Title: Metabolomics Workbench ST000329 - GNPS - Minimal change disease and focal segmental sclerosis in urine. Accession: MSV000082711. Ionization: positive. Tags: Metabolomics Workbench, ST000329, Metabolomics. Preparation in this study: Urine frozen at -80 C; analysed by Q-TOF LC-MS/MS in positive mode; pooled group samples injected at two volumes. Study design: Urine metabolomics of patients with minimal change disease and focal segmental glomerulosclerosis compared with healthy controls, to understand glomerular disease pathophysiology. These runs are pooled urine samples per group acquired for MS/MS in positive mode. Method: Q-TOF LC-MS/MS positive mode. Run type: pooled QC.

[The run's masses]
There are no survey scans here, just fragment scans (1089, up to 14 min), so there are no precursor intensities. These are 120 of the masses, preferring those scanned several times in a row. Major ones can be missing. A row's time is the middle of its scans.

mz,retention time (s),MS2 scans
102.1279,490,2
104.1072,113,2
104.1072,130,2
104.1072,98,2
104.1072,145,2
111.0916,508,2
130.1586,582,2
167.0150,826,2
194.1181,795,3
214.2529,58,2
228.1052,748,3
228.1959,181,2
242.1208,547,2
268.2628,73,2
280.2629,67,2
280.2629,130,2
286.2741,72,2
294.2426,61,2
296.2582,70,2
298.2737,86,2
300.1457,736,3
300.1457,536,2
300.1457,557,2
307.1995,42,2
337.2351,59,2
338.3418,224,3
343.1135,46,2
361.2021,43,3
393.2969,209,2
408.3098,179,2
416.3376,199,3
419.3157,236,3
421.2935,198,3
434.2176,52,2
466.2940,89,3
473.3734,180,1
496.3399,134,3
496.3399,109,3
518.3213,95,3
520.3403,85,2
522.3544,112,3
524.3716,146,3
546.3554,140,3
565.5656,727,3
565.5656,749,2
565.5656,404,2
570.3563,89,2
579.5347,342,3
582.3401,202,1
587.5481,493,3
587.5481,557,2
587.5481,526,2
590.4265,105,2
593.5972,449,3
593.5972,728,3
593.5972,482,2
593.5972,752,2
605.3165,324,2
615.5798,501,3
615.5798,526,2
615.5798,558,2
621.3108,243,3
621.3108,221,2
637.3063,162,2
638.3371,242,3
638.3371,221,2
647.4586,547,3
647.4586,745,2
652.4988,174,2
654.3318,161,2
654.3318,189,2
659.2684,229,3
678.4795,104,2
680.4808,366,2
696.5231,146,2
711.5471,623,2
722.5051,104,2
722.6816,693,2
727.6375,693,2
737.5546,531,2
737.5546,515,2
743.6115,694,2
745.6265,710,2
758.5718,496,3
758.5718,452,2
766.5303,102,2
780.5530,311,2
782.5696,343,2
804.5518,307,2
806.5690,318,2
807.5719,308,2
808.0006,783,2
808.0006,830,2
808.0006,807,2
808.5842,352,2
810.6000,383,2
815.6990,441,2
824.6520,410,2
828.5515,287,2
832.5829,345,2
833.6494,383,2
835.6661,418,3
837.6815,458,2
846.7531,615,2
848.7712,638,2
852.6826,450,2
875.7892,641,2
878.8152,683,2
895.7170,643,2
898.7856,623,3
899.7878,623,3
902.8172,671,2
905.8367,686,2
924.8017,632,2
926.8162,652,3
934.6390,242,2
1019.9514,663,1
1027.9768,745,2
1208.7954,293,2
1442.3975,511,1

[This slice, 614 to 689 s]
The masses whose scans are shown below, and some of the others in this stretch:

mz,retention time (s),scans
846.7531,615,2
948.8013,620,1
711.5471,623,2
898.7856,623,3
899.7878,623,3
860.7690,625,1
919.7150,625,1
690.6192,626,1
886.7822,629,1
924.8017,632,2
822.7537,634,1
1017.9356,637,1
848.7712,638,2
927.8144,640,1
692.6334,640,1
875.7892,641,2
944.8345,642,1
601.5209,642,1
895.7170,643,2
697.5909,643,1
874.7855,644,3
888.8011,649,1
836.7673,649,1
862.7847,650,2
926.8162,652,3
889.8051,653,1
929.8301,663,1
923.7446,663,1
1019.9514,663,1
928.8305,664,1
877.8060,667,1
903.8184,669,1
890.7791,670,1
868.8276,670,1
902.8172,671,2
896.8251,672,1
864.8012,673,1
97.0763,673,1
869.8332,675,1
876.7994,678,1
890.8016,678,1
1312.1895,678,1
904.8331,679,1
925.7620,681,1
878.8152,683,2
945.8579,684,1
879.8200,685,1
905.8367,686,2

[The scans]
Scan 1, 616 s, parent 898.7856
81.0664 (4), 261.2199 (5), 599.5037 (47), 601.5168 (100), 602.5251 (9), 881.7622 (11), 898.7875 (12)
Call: Lipid: TG 54:5 (C57H100O6, [M+NH4]+).
Fragment ions:
- 261.2199 C18H29O+
- 599.5037 C39H67O4+
- 601.5168 C39H69O4+
- 898.7875 C57H104NO6+ (precursor)

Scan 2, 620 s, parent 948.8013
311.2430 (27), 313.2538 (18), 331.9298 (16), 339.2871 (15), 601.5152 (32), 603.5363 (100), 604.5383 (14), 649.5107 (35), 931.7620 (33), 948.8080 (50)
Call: No annotation.

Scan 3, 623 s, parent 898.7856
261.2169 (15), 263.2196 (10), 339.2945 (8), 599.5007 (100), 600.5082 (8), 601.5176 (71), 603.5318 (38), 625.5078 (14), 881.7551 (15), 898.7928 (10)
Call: [M+NH4]+ of TG 54:5, C57H100O6 (rule-based lipid annotation).
Fragment ions:
- 263.2196 C14H31O4+
- 599.5007 C39H67O4+
- 601.5176 C39H69O4+
- 603.5318 C39H71O4+
- 881.7551 C57H101O6+ (loss of NH3)

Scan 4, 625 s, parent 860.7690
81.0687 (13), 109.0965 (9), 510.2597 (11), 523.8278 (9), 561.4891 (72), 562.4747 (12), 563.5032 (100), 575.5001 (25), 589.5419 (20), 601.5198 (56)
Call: The ion is C54H102NO6+. Class: Glycerolipids.
Fragment ions:
- 81.0687 C6H9+
- 563.5032 C36H67O4+
- 575.5001 C37H67O4+
- 589.5419 C38H71NO3+•

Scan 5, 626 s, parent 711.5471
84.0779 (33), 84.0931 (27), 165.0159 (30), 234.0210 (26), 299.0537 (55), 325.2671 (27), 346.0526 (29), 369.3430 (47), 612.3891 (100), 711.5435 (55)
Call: The ion is C47H76KO2+. This ion alone may not settle the call. Some main peaks are unassigned, so the spectrum may be mixed.

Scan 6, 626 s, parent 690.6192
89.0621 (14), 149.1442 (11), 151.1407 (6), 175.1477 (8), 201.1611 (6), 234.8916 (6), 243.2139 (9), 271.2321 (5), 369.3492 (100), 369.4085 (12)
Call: cholesteryl ester; CE 20:4; C47H76O2; [M+NH4]+.
Fragment ions:
- 175.1477 C13H19+
- 369.3492 C27H45+
- 369.4085 C25H53O+

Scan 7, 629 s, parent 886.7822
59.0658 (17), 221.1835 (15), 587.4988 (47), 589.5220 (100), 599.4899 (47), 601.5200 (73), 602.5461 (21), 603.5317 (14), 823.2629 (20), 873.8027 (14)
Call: Ion formula probably C56H104NO6+.
Fragment ions:
- 587.4988 C38H67O4+
- 599.4899 C38H65NO4+•
- 602.5461 C39H72NO3+
- 603.5317 C39H71O4+

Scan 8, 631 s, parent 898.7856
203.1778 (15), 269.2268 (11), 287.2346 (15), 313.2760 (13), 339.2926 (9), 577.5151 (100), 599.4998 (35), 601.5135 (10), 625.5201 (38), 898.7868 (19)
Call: [M+NH4]+ of TG 54:5, C57H100O6 (rule-based lipid annotation). Only the total of carbons and double bonds is known.
Fragment ions:
- 203.1778 C15H23+
- 287.2346 C20H31O+
- 313.2760 C22H35N+•
- 577.5151 C37H69O4+
- 599.4998 C39H67O4+
- 601.5135 C39H69O4+
- 898.7868 C57H104NO6+ (precursor)

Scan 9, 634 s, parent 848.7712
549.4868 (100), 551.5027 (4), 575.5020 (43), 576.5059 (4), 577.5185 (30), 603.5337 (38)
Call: Lipid: TG 50:2 (C53H98O6, [M+NH4]+).
Fragment ions:
- 549.4868 C35H65O4+
- 551.5027 C35H67O4+
- 575.5020 C37H67O4+
- 577.5185 C37H69O4+
- 603.5337 C39H71O4+

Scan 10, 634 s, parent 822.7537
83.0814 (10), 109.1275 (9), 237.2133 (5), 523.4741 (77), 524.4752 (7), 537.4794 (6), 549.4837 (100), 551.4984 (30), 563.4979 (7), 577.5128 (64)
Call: [M+NH4]+ of TG 48:1, C51H96O6 (rule-based lipid annotation).
Fragment ions:
- 549.4837 C35H65O4+
- 551.4984 C35H67O4+

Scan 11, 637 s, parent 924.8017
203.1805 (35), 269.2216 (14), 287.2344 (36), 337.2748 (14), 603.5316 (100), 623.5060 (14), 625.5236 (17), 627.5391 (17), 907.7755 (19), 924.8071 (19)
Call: C59H106NO6+; most likely C59H102O6 as [M+NH4]+. No structure assigned.
Fragment ions:
- 287.2344 C20H31O+
- 337.2748 C24H35N+•
- 603.5316 C39H71O4+
- 623.5060 C37H69NO6+•
- 907.7755 C59H103O6+ (loss of NH3)
- 924.8071 C59H106NO6+ (precursor)

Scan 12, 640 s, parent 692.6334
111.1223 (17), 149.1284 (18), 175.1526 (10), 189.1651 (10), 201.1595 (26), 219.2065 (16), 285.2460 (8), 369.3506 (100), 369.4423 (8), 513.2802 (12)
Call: cholesteryl ester; CE 20:3; C47H78O2; [M+NH4]+.
Fragment ions:
- 369.3506 C27H45+

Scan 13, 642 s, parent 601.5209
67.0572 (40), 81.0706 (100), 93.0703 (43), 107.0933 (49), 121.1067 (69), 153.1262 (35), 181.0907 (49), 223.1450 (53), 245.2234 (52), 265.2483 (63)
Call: Small ions: 93.0703 C7H9+.

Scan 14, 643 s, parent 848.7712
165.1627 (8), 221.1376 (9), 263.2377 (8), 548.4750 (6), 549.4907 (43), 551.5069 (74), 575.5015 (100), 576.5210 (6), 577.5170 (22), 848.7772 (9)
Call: Ion formula probably C53H102NO6+.
Fragment ions:
- 165.1627 C12H21+
- 575.5015 C37H67O4+
- 577.5170 C37H69O4+

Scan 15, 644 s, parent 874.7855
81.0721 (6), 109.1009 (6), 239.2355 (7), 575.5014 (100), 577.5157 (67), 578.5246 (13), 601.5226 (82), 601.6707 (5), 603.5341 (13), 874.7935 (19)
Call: The ion is C55H104NO6+.
Fragment ions:
- 109.1009 C8H13+
- 239.2355 C16H31O+
- 575.5014 C37H67O4+
- 577.5157 C37H69O4+
- 603.5341 C39H71O4+

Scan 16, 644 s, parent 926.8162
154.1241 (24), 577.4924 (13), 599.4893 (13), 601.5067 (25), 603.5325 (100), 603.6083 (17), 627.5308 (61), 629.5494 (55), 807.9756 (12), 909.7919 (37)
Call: The ion is C59H108NO6+.
Fragment ions:
- 599.4893 C38H65NO4+•
- 601.5067 C38H67NO4+•
- 603.5325 C39H71O4+
- 627.5308 C41H71O4+
- 629.5494 C41H73O4+

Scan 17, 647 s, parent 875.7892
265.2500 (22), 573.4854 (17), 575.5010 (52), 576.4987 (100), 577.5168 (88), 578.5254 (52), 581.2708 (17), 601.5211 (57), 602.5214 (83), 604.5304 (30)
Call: The ion is C55H104NO6+. Class: Glycerolipids. The selected precursor is its M+1 isotope peak.

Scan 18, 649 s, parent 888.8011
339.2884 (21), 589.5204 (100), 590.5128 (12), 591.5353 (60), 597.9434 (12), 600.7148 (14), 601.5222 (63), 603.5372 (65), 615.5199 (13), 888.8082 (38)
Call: The ion is C56H106NO6+.

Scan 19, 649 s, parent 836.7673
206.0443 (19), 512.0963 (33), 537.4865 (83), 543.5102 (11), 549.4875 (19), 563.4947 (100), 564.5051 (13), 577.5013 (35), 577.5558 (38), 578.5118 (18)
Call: The ion is C52H102NO6+.
Fragment ions:
- 537.4865 C34H65O4+
- 549.4875 C35H65O4+
- 577.5013 C36H67NO4+•
- 577.5558 C38H73O3+
- 578.5118 C36H68NO4+

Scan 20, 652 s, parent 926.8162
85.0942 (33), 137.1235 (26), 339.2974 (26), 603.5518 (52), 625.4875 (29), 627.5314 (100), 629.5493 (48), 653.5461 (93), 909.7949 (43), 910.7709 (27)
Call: C59H108NO6+; most likely C59H104O6 as [M+NH4]+. No structure assigned.

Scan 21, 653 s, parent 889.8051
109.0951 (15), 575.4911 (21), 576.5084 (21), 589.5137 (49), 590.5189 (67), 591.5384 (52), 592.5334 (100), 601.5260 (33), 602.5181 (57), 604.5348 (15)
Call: The ion is C56H106NO6+. The selected precursor is its M+1 isotope peak.

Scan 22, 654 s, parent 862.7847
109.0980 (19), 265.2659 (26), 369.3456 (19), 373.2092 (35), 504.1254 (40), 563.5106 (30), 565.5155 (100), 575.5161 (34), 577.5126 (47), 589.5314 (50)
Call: Ion formula probably C54H104NO6+.

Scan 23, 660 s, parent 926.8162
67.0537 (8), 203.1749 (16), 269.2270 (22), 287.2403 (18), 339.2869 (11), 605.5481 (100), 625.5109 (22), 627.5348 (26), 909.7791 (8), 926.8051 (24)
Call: Ion formula probably C59H108NO6+.
Fragment ions:
- 67.0537 C5H7+
- 339.2869 C21H39O3+
- 605.5481 C39H73O4+
- 627.5348 C41H71O4+
- 926.8051 C59H108NO6+ (precursor)

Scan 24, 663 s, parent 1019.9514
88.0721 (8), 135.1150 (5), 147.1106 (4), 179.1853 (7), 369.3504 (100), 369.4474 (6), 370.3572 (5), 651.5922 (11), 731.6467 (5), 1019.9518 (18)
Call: Ion formula probably C72H123O2+.
Fragment ions:
- 369.3504 C27H45+
- 1019.9518 C72H123O2+ (precursor)
Candidates for C72H122O2 [M+H]+, with the chance of each:
- CC(C)CCCC(C)C1CCC2C3CC=C4CC(CCCCCCCCC=CCCCCCCCC(=O)OC5CCC6(C)C(=CCC7C6CCC6(C)C(C(C)CCCC(C)C)CCC76)C5)CCC4(C)C3CCC12C, p=0.22
- other, p=0.78

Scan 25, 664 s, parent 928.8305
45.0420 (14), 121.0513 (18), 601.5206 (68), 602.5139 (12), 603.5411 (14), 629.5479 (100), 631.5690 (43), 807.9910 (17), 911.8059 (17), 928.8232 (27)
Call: The ion is C59H110NO6+.
Fragment ions:
- 602.5139 C38H68NO4+
- 629.5479 C41H73O4+
- 911.8059 C59H107O6+ (loss of NH3)
- 928.8232 C59H110NO6+ (precursor)

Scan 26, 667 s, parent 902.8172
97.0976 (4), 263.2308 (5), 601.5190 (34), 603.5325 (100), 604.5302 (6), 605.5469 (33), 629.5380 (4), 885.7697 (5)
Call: triacylglycerol; TG 54:3; C57H104O6; [M+NH4]+.
Fragment ions:
- 601.5190 C39H69O4+
- 603.5325 C39H71O4+
- 604.5302 C38H70NO4+
- 605.5469 C39H73O4+

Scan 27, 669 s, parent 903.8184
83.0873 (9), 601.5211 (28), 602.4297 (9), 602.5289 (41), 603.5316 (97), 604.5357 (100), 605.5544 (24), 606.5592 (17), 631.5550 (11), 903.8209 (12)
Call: The ion is C57H108NO6+. The selected precursor is its M+1 isotope peak.

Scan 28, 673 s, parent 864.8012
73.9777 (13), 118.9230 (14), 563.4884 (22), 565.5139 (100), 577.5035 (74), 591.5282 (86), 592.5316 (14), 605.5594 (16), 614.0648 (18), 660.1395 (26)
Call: The ion is C54H106NO6+.

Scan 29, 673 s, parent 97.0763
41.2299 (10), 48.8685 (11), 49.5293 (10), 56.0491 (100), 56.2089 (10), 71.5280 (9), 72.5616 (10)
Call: The ion is C5H9N2+. This scan alone may not settle the call.
Fragment ions:
- 56.0491 C3H6N+ (loss of C2H3N)

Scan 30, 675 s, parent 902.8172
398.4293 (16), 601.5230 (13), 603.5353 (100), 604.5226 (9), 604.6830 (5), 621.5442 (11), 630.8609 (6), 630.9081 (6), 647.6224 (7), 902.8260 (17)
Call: Lipid: TG 54:3 (C57H104O6, [M+NH4]+).
Fragment ions:
- 621.5442 C39H73O5+

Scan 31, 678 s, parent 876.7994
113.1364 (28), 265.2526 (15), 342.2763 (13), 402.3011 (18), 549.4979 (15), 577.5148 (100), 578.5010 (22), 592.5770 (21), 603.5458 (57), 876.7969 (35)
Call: Ion formula probably C55H106NO6+.
Fragment ions:
- 265.2526 C18H33O+
- 342.2763 C23H36NO+
- 577.5148 C37H69O4+
- 876.7969 C55H106NO6+ (precursor)

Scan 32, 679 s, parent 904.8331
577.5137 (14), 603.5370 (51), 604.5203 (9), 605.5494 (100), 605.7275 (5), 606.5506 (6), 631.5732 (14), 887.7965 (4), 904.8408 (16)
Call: Ion formula probably C57H110NO6+.
Fragment ions:
- 577.5137 C37H69O4+
- 605.5494 C39H73O4+

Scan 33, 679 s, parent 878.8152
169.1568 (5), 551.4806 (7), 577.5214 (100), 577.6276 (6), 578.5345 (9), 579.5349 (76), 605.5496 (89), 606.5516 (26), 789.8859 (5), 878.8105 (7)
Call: The ion is C55H108NO6+. This scan alone may not settle the call.
Fragment ions:
- 577.6276 C40H81O+
- 579.5349 C37H71O4+
- 605.5496 C39H73O4+
- 878.8105 C55H108NO6+ (precursor)

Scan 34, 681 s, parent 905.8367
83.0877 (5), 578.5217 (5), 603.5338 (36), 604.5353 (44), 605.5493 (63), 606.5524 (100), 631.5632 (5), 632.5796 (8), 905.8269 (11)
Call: Ion formula probably C57H110NO6+.

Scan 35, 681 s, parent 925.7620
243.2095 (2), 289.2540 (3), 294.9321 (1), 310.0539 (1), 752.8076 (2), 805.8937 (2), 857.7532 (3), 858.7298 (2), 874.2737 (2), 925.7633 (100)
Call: Ion formula probably C57H106KO6+. This ion alone may not settle the call.

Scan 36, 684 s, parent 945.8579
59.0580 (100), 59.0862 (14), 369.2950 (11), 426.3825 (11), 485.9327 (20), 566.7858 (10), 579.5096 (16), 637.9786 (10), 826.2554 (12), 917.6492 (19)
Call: Ion formula probably C59H113N2O6+. This ion alone may not settle the call. Some main peaks are unassigned, so the spectrum may be mixed.

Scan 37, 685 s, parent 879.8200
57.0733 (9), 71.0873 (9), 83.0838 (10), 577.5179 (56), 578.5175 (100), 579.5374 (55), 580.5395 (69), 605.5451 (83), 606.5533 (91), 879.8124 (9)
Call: Ion formula probably C55H108NO6+. The selected precursor is its M+1 isotope peak.

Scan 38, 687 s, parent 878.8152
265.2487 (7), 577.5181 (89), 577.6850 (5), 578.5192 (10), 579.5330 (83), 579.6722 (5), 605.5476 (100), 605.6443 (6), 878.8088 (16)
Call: [M+NH4]+ of TG 52:1, C55H104O6 (rule-based lipid annotation).
Fragment ions:
- 577.5181 C37H69O4+
- 579.5330 C37H71O4+
- 605.5476 C39H73O4+
- 878.8088 C55H108NO6+ (precursor)

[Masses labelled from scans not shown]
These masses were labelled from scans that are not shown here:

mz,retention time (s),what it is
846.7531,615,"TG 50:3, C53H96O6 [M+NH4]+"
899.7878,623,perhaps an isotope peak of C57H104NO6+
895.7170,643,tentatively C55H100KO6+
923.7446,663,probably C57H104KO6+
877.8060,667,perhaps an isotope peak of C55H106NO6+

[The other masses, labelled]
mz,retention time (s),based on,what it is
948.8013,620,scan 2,unassigned
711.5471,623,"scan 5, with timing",probably [M+K]+ of the molecule that gives 690.6192 (CE 20:4)
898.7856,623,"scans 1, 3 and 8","TG 54:5, C57H100O6 [M+NH4]+"
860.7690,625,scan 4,C54H102NO6+
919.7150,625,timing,probably [M+K]+ of the molecule that gives 898.7856 (TG 54:5)
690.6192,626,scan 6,"CE 20:4, C47H76O2 [M+NH4]+"
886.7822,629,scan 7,tentatively C56H104NO6+
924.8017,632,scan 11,probably C59H102O6 [M+NH4]+
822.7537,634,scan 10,"TG 48:1, C51H96O6 [M+NH4]+"
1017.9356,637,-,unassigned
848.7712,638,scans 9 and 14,"TG 50:2, C53H98O6 [M+NH4]+"
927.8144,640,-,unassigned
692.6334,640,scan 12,"CE 20:3, C47H78O2 [M+NH4]+"
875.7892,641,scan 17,perhaps an isotope peak of C55H104NO6+
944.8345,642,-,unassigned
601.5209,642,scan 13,unassigned
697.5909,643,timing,probably [M+Na]+ of the molecule that gives 692.6334 (CE 20:3)
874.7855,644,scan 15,C55H104NO6+
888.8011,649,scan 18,probably C56H106NO6+
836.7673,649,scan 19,C52H102NO6+
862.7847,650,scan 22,tentatively C54H104NO6+
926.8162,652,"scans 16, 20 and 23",probably C59H104O6 [M+NH4]+
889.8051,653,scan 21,perhaps an isotope peak of C56H106NO6+
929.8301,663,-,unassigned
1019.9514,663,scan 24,tentatively C72H123O2+
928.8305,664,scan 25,C59H110NO6+
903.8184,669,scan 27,perhaps an isotope peak of C57H108NO6+
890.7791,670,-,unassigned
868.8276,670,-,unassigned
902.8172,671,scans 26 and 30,"TG 54:3, C57H104O6 [M+NH4]+"
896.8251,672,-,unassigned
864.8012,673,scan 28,probably C54H106NO6+
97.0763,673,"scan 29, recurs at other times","probably C5H9N2+ (perhaps background, or a peak's tail)"
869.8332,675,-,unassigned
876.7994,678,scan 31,tentatively C55H106NO6+
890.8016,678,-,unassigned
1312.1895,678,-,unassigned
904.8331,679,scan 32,tentatively C57H110NO6+
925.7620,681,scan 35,tentatively C57H106KO6+
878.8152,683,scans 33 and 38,"TG 52:1, C55H104O6 [M+NH4]+"
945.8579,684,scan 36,tentatively C59H113N2O6+ (the spectrum may be mixed)
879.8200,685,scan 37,perhaps an isotope peak of C55H108NO6+
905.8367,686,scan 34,perhaps an isotope peak of C57H110NO6+

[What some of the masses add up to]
- At 623 s, 2 masses probably come from one molecule, TG 54:5 (C57H100O6): 898.7856 [M+NH4]+ and 919.7150 [M+K]+.
- At 626 s, 2 masses probably come from one molecule, CE 20:4 (C47H76O2): 690.6192 [M+NH4]+ and 711.5471 [M+K]+.
- At 640 s, 2 masses probably come from one molecule, CE 20:3 (C47H78O2): 692.6334 [M+NH4]+ and 697.5909 [M+Na]+.